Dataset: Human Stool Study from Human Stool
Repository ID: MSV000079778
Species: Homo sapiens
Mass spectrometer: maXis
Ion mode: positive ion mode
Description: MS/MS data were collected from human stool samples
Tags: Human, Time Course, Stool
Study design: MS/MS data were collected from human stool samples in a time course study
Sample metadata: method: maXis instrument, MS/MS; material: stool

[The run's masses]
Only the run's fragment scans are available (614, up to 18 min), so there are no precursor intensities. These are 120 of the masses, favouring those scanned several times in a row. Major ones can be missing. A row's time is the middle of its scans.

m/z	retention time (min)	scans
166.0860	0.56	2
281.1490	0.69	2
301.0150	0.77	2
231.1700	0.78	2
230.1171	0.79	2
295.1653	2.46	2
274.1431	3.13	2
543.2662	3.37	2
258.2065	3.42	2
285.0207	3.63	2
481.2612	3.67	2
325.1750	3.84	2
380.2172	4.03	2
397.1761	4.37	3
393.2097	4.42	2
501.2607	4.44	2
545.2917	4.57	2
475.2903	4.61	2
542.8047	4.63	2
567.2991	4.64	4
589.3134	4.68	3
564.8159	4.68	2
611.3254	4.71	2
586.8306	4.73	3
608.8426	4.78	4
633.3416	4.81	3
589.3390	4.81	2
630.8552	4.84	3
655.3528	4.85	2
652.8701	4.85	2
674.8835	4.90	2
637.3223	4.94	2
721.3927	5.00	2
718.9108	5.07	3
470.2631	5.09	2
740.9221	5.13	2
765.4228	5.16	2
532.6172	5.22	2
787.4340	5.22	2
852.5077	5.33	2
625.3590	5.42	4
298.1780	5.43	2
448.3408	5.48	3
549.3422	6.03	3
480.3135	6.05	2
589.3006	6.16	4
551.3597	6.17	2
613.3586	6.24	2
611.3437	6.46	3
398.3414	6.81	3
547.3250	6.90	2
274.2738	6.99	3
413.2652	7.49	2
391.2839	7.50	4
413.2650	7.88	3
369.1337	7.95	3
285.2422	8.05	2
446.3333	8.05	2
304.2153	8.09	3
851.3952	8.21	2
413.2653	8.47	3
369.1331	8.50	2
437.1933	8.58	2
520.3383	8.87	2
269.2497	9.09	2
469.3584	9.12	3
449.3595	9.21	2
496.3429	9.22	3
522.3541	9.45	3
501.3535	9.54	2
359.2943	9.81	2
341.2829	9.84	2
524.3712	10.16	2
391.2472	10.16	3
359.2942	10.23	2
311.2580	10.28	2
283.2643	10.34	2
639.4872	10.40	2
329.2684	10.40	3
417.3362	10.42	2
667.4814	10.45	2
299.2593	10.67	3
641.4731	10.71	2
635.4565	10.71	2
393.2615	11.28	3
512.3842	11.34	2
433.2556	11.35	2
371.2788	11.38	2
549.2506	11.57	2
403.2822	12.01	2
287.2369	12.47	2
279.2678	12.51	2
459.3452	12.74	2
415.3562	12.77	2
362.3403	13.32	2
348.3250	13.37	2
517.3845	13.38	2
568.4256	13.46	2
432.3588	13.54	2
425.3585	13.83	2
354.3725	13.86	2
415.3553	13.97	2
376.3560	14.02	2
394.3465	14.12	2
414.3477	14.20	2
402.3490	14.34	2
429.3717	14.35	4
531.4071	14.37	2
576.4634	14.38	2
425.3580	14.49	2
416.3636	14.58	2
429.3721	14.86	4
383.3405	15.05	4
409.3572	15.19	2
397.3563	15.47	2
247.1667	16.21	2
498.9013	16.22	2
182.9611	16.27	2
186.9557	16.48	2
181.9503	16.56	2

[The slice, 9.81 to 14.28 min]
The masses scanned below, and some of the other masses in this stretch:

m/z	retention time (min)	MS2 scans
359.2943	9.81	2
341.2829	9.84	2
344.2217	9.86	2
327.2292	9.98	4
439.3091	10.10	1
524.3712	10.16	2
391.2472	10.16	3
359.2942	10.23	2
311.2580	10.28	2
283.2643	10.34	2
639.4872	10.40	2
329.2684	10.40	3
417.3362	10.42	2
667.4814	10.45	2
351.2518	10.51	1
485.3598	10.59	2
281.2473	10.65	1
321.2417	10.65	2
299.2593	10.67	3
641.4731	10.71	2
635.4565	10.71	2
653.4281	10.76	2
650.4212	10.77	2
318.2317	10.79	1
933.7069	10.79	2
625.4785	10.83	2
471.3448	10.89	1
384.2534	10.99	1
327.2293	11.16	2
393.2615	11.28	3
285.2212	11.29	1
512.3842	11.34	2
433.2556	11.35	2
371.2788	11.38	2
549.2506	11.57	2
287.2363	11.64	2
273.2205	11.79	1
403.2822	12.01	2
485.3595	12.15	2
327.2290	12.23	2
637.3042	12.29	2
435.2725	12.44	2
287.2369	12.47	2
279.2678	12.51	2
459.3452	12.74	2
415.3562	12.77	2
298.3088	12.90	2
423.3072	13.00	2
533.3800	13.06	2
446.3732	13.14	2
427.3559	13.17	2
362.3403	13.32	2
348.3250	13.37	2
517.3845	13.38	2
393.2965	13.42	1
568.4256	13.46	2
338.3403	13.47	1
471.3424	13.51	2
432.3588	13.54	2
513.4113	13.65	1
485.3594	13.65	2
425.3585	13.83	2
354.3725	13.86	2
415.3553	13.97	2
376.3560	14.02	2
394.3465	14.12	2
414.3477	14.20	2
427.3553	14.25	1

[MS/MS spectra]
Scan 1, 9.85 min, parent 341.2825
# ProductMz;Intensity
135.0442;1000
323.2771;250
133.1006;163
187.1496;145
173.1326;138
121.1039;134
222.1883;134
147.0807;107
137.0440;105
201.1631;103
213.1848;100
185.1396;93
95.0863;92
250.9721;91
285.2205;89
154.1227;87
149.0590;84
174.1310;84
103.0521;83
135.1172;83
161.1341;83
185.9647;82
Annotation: The ion is C24H37O+. This scan alone may not settle the call. Much of the strong signal is not assigned to this ion.

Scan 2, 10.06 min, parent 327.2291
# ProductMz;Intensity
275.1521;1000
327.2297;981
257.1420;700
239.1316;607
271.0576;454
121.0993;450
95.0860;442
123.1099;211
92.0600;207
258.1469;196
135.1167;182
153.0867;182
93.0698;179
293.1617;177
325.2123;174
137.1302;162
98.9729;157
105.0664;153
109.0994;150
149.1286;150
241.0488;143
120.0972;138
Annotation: Ion formula probably C20H32NaO2+. This scan alone may not settle the call. Much of the strong signal is not assigned to this ion.

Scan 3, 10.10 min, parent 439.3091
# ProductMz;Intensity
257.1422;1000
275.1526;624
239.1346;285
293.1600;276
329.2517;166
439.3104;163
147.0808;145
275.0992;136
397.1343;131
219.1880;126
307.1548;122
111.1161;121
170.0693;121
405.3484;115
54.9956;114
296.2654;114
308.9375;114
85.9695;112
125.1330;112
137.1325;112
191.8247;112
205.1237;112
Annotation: By mass alone: 125.1330 C9H17+, 111.1161 C8H15+.

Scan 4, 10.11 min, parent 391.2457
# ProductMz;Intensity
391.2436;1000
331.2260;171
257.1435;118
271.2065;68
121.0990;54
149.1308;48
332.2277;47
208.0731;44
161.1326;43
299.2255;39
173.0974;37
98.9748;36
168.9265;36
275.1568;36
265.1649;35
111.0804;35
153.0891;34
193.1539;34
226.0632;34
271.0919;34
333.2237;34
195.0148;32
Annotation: Ion formula probably C21H36NaO5+. This scan alone may not settle the call.

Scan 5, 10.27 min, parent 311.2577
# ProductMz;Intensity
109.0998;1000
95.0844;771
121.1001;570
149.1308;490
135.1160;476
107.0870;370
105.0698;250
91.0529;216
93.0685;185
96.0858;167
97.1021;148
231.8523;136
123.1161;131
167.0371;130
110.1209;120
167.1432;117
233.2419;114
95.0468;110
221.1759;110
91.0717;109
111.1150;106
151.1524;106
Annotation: Ion formula probably C19H35O3+.
Peaks:
  167.1432: C11H19O+
  149.1308: C11H17+
  135.1160: C10H15+
  123.1161: C9H15+
  121.1001: C9H13+
  111.1150: C8H15+
  109.0998: C8H13+
  107.0870: C8H11+
  105.0698: C8H9+
  97.1021: C7H13+
  95.0844: C7H11+
  93.0685: C7H9+
  91.0529: C7H7+

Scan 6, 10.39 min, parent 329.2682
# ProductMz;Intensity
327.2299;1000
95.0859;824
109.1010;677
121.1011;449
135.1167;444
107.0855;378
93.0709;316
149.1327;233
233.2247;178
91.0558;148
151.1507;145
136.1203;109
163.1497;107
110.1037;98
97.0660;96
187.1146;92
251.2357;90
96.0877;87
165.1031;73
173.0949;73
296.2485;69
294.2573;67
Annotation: The ion is C19H37O4+. Likely class: Fatty Acyls.
Peaks:
  251.2357: C17H31O+
  233.2247: C17H29+
  163.1497: C12H19+
  149.1327: C11H17+
  135.1167: C10H15+
  121.1011: C9H13+
  109.1010: C8H13+
  107.0855: C8H11+
  97.0660: C6H9O+
  95.0859: C7H11+
  93.0709: C7H9+
  91.0558: C7H7+

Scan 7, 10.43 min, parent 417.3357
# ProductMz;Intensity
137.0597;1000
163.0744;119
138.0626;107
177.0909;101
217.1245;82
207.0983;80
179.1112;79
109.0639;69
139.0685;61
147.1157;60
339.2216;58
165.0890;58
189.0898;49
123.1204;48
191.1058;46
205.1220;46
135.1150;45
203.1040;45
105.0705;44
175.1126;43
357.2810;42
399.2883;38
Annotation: Ion formula probably C27H45O3+.
Peaks:
  357.2810: C24H37O2+
  217.1245: C14H17O2+
  205.1220: C13H17O2+
  191.1058: C12H15O2+
  189.0898: C12H13O2+
  177.0909: C11H13O2+
  175.1126: C12H15O+
  163.0744: C10H11O2+
  147.1157: C11H15+
  137.0597: C8H9O2+
  135.1150: C10H15+
  109.0639: C7H9O+
  105.0705: C8H9+

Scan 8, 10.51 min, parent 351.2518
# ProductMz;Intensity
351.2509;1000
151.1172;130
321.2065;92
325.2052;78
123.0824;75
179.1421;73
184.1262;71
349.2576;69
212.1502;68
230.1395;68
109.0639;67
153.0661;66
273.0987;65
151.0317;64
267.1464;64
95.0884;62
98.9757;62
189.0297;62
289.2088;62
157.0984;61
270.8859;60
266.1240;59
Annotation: Ion formula probably C19H36NaO4+. Another ion of the same compound would help confirm this.

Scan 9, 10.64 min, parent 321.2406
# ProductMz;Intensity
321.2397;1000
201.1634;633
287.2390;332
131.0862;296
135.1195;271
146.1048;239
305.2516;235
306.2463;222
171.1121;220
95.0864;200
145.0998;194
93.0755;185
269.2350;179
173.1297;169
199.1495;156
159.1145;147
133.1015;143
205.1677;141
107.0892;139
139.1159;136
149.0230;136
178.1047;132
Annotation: Ion formula probably C18H34NaO3+. Another ion of the same compound would help confirm this.

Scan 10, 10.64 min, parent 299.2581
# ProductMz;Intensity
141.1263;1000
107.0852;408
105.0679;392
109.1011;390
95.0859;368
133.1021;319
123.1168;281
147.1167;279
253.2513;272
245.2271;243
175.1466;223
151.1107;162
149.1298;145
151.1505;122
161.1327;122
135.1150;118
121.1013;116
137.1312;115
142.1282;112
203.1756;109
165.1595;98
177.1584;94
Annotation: [M+H]+ of C18H34O3; best candidate, uncertain: 10-Oxooctadecanoic acid, CCCCCCCCC(=O)CCCCCCCCC(=O)O. Likely class: Fatty Acyls.
Peaks:
  253.2513: C17H33O+
  245.2271: C18H29+
  161.1327: C12H17+
  151.1107: C10H15O+
  147.1167: C11H15+
  141.1263: C9H17O+
  137.1312: C10H17+
  135.1150: C10H15+
  133.1021: C10H13+
  123.1168: C9H15+
  121.1013: C9H13+
  109.1011: C8H13+
  107.0852: C8H11+
  95.0859: C7H11+
Ranked candidates for C18H34O3 [M+H]+:
  10-Oxooctadecanoic acid, CCCCCCCCC(=O)CCCCCCCCC(=O)O (0.62)
  FA 18:1+1O, CCCCCCCCC1OC1CCCCCCCC(=O)O (0.04)
  none of these (0.34)

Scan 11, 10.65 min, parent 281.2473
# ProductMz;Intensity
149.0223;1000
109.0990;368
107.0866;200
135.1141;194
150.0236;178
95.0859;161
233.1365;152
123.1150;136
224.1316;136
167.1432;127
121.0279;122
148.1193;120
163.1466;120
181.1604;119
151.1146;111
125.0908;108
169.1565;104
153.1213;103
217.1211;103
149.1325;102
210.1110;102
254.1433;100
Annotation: Comes out with scan 10, and the two masses fit one molecule, C18H34O3, as [M+H]+ there and [M+H-H2O]+ here. That would make the ion C18H33O2+.

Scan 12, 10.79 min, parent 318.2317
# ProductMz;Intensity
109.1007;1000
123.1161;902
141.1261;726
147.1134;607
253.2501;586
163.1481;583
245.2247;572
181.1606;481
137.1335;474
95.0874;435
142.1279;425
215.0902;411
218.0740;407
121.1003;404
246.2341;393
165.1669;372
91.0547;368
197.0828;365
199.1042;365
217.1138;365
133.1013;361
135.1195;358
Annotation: By mass alone: 137.1335 C10H17+, 95.0874 C7H11+.

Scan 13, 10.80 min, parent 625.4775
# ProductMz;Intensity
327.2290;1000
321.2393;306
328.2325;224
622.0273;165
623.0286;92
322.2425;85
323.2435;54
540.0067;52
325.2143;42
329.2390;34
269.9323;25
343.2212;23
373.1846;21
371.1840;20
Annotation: Tentative formulas, best first: C33H70O8P+, score 0.13.

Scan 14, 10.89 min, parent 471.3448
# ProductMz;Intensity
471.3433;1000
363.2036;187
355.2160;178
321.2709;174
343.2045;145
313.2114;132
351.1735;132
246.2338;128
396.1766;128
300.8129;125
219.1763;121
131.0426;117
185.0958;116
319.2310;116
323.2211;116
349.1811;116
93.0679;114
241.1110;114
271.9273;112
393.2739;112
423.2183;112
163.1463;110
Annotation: Ion formula probably C30H47O4+. This scan alone may not settle the call. Much of the strong signal is not assigned to this ion.

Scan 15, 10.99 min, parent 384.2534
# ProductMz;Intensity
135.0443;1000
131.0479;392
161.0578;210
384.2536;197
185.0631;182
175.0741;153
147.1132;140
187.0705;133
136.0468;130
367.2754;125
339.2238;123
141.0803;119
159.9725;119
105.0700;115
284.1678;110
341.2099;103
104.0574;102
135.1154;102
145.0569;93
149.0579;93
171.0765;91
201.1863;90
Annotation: Likely guineensine, CC(C)CNC(=O)C=CC=CCCCCCCC=Cc1ccc2c(c1)OCO2 or a close isomer (C24H33NO3, [M+H]+). Likely class: Benzodioxoles.
Peaks:
  384.2536: precursor
  341.2099: C22H29O3+
  284.1678: C18H22NO2+
  201.1863: C12H25O2+
  175.0741: C11H11O2+
  149.0579: C9H9O2+
  135.1154: C10H15+
  135.0443: C8H7O2+
  131.0479: C9H7O+
  105.0700: C8H9+
Ranked candidates for C24H33NO3 [M+H]+:
  guineensine, CC(C)CNC(=O)C=CC=CCCCCCCC=Cc1ccc2c(c1)OCO2 (0.28)
  CC(C)CCNC(=O)C=CC=CCCCCCC=Cc1ccc2c(c1)OCO2 (0.03)
  none of these (0.69)

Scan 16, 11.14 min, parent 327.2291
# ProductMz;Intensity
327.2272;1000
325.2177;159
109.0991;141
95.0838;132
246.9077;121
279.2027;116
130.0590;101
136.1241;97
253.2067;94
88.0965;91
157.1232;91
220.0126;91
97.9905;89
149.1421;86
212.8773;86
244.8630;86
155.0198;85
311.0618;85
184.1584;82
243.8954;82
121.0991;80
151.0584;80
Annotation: Ion formula probably C20H32NaO2+. Another ion of the same compound would help confirm this.

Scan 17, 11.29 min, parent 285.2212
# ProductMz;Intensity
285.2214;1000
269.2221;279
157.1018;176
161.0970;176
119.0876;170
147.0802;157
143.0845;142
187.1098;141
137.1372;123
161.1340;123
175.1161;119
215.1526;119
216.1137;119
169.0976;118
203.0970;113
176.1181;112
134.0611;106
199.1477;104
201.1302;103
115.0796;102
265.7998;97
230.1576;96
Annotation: Ion formula probably C20H29O+. This scan alone may not settle the call.

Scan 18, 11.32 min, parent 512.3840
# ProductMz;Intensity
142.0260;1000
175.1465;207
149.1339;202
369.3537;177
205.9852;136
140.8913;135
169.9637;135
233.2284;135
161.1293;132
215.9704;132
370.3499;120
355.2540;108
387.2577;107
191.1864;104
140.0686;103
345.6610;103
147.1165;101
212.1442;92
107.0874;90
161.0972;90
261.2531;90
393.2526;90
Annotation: Ion formula probably C29H55NO4P+. This scan alone may not settle the call.
Peaks:
  370.3499: C26H44N+
  369.3537: C27H45+
  233.2284: C17H29+
  212.1442: C15H18N+
  175.1465: C13H19+
  161.0972: C11H13O+
  149.1339: C11H17+
  147.1165: C11H15+
  107.0874: C8H11+

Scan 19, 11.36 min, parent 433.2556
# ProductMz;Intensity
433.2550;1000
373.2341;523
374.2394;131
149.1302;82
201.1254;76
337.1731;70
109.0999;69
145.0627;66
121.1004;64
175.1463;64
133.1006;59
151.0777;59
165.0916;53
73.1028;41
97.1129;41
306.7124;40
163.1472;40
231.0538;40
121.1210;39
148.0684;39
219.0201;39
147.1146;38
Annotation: Ion formula probably C23H38NaO6+.
Peaks:
  433.2550: precursor
  373.2341: C21H34NaO4+
  165.0916: C10H13O2+
  145.0627: C8H10NaO+
  73.1028: C5H13+

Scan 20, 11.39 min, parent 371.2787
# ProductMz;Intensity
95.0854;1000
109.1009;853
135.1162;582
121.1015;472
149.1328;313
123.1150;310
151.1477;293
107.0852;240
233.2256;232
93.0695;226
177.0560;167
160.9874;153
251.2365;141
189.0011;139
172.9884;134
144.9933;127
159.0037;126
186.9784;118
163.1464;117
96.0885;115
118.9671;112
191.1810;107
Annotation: Ion formula probably C21H39O5+.
Peaks:
  251.2365: C17H31O+
  233.2256: C17H29+
  191.1810: C14H23+
  163.1464: C12H19+
  151.1477: C11H19+
  149.1328: C11H17+
  135.1162: C10H15+
  123.1150: C9H15+
  121.1015: C9H13+
  109.1009: C8H13+
  107.0852: C8H11+
  95.0854: C7H11+
  93.0695: C7H9+

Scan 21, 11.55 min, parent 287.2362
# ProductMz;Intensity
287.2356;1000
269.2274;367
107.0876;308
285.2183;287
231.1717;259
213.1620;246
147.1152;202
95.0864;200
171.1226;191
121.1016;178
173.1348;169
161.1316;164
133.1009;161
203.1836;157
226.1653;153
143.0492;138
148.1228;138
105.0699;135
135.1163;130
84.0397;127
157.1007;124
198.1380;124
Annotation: The ion is C20H31O+.

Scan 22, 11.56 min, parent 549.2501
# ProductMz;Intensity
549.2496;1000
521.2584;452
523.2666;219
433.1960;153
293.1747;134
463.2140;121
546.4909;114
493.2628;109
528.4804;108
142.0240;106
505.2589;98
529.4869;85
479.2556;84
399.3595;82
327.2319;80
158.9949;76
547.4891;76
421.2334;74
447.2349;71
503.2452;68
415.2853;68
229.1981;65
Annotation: Losses from the precursor: CO to 521.2584, CO2 to 505.2589, CH2O2 to 503.2452.

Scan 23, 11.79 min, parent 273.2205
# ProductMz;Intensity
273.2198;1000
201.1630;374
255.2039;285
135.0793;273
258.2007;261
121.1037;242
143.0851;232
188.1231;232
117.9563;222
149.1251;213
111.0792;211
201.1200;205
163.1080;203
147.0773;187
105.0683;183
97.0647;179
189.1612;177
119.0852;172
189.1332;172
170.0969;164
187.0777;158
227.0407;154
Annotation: Ion formula probably C19H29O+. Much of the strong signal is not assigned to this ion.

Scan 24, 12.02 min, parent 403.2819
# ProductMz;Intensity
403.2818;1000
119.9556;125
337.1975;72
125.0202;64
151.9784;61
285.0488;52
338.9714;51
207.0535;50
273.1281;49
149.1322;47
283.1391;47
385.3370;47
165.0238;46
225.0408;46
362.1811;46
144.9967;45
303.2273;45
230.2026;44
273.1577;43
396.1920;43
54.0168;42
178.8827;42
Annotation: Ion formula probably C25H39O4+. This scan alone may not settle the call.

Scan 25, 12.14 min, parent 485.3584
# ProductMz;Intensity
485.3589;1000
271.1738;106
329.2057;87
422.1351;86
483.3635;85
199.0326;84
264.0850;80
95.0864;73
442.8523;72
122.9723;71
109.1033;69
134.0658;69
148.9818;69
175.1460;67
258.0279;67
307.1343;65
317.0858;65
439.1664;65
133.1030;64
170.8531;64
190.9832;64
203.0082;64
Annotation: Ion formula probably C31H49O4+. This scan alone may not settle the call.

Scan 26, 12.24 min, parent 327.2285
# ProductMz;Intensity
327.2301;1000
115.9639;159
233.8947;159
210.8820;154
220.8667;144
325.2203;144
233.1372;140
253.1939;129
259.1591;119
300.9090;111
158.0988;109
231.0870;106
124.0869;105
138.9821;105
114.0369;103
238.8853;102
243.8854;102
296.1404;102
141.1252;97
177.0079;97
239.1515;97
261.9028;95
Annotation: Ion formula probably C20H32NaO2+. This scan alone may not settle the call. Much of the strong signal is not assigned to this ion.

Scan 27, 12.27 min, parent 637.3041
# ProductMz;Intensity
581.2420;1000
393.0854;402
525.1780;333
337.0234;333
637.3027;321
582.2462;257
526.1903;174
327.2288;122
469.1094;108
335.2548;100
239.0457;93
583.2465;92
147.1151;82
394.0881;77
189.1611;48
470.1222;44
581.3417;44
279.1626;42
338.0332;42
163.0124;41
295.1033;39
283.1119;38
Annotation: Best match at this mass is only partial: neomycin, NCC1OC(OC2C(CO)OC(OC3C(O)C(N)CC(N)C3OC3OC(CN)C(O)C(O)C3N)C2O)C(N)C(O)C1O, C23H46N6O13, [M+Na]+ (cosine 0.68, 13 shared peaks). Losses from the precursor: C4H8 to 581.2420.

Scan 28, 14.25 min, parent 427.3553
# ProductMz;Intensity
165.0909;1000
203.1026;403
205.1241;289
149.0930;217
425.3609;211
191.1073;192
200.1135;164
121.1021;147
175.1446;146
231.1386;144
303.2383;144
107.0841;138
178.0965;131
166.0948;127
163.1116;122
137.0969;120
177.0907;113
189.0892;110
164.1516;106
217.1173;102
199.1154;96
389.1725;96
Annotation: Ion formula probably C29H47O2+.
Peaks:
  231.1386: C15H19O2+
  205.1241: C13H17O2+
  191.1073: C12H15O2+
  189.0892: C12H13O2+
  177.0907: C11H13O2+
  165.0909: C10H13O2+
  163.1116: C11H15O+
  137.0969: C9H13O+
  121.1021: C9H13+
  107.0841: C8H11+
Ranked candidates for C29H46O2 [M+H]+:
  CC(C)=CCCC(C)=CCCC(C)CCCC1(C)CCc2c(C)c(O)c(C)c(C)c2O1 (0.15)
  Cc1c(C)c2c(c(C)c1O)CCC(C)(CCCC(C)CC=CC(C)C=CCC(C)C)O2 (0.05)
  none of these (0.80)

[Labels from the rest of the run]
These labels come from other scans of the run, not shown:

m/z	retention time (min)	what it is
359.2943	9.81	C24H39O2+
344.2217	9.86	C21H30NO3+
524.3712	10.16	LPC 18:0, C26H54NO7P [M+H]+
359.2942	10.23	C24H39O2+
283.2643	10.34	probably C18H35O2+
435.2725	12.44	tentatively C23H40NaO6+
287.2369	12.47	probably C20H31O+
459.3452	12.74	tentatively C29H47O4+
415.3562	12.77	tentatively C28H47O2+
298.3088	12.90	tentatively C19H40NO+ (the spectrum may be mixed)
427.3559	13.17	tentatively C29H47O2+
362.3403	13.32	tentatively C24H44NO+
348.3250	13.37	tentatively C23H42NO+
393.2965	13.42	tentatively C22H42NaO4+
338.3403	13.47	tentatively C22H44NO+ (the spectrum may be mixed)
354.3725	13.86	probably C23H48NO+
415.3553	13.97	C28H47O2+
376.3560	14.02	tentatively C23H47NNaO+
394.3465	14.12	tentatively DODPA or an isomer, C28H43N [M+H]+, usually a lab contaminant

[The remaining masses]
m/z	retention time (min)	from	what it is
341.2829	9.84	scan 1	probably C24H37O+ (the spectrum may be mixed)
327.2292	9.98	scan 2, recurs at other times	tentatively C20H32NaO2+ (the spectrum may be mixed) (perhaps background, or a peak's tail)
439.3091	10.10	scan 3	unknown
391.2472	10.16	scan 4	tentatively C21H36NaO5+
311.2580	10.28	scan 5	tentatively C19H35O3+
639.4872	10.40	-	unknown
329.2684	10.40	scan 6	C19H37O4+
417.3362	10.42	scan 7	tentatively C27H45O3+
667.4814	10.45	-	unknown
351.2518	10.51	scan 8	tentatively C19H36NaO4+
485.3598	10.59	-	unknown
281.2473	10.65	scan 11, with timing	probably [M+H-H2O]+ of the molecule that gives 299.2593 (tentatively 10-Oxooctadecanoic acid)
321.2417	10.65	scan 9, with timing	probably [M+Na]+ of the molecule that gives 299.2593 (tentatively 10-Oxooctadecanoic acid)
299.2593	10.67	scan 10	tentatively 10-Oxooctadecanoic acid, C18H34O3 [M+H]+
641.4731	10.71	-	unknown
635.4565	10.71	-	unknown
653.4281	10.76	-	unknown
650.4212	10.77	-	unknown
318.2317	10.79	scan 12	unknown
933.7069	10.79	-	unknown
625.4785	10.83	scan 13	unknown
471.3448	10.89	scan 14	tentatively C30H47O4+ (the spectrum may be mixed)
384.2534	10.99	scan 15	likely guineensine or an isomer, C24H33NO3 [M+H]+
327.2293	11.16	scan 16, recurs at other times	tentatively C20H32NaO2+ (perhaps background, or a peak's tail)
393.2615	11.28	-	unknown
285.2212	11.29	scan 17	tentatively C20H29O+
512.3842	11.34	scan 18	tentatively C29H55NO4P+
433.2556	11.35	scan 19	tentatively C23H38NaO6+
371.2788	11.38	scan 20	tentatively C21H39O5+
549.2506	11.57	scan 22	unknown
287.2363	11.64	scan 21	probably C20H31O+
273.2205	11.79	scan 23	tentatively C19H29O+ (the spectrum may be mixed)
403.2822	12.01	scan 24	tentatively C25H39O4+
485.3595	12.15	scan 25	tentatively C31H49O4+
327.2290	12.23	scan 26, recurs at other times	tentatively C20H32NaO2+ (the spectrum may be mixed) (perhaps background, or a peak's tail)
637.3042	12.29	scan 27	unknown
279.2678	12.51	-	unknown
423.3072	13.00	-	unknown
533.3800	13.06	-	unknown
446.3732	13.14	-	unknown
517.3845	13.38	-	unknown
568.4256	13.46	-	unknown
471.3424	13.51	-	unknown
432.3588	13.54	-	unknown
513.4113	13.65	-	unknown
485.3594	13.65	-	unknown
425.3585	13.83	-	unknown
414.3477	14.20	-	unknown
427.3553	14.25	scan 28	tentatively C29H47O2+

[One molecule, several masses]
- At 10.67 min, 3 masses probably come from one molecule, tentatively 10-Oxooctadecanoic acid (C18H34O3): 299.2593 [M+H]+, 321.2417 [M+Na]+ and 281.2473 [M+H-H2O]+.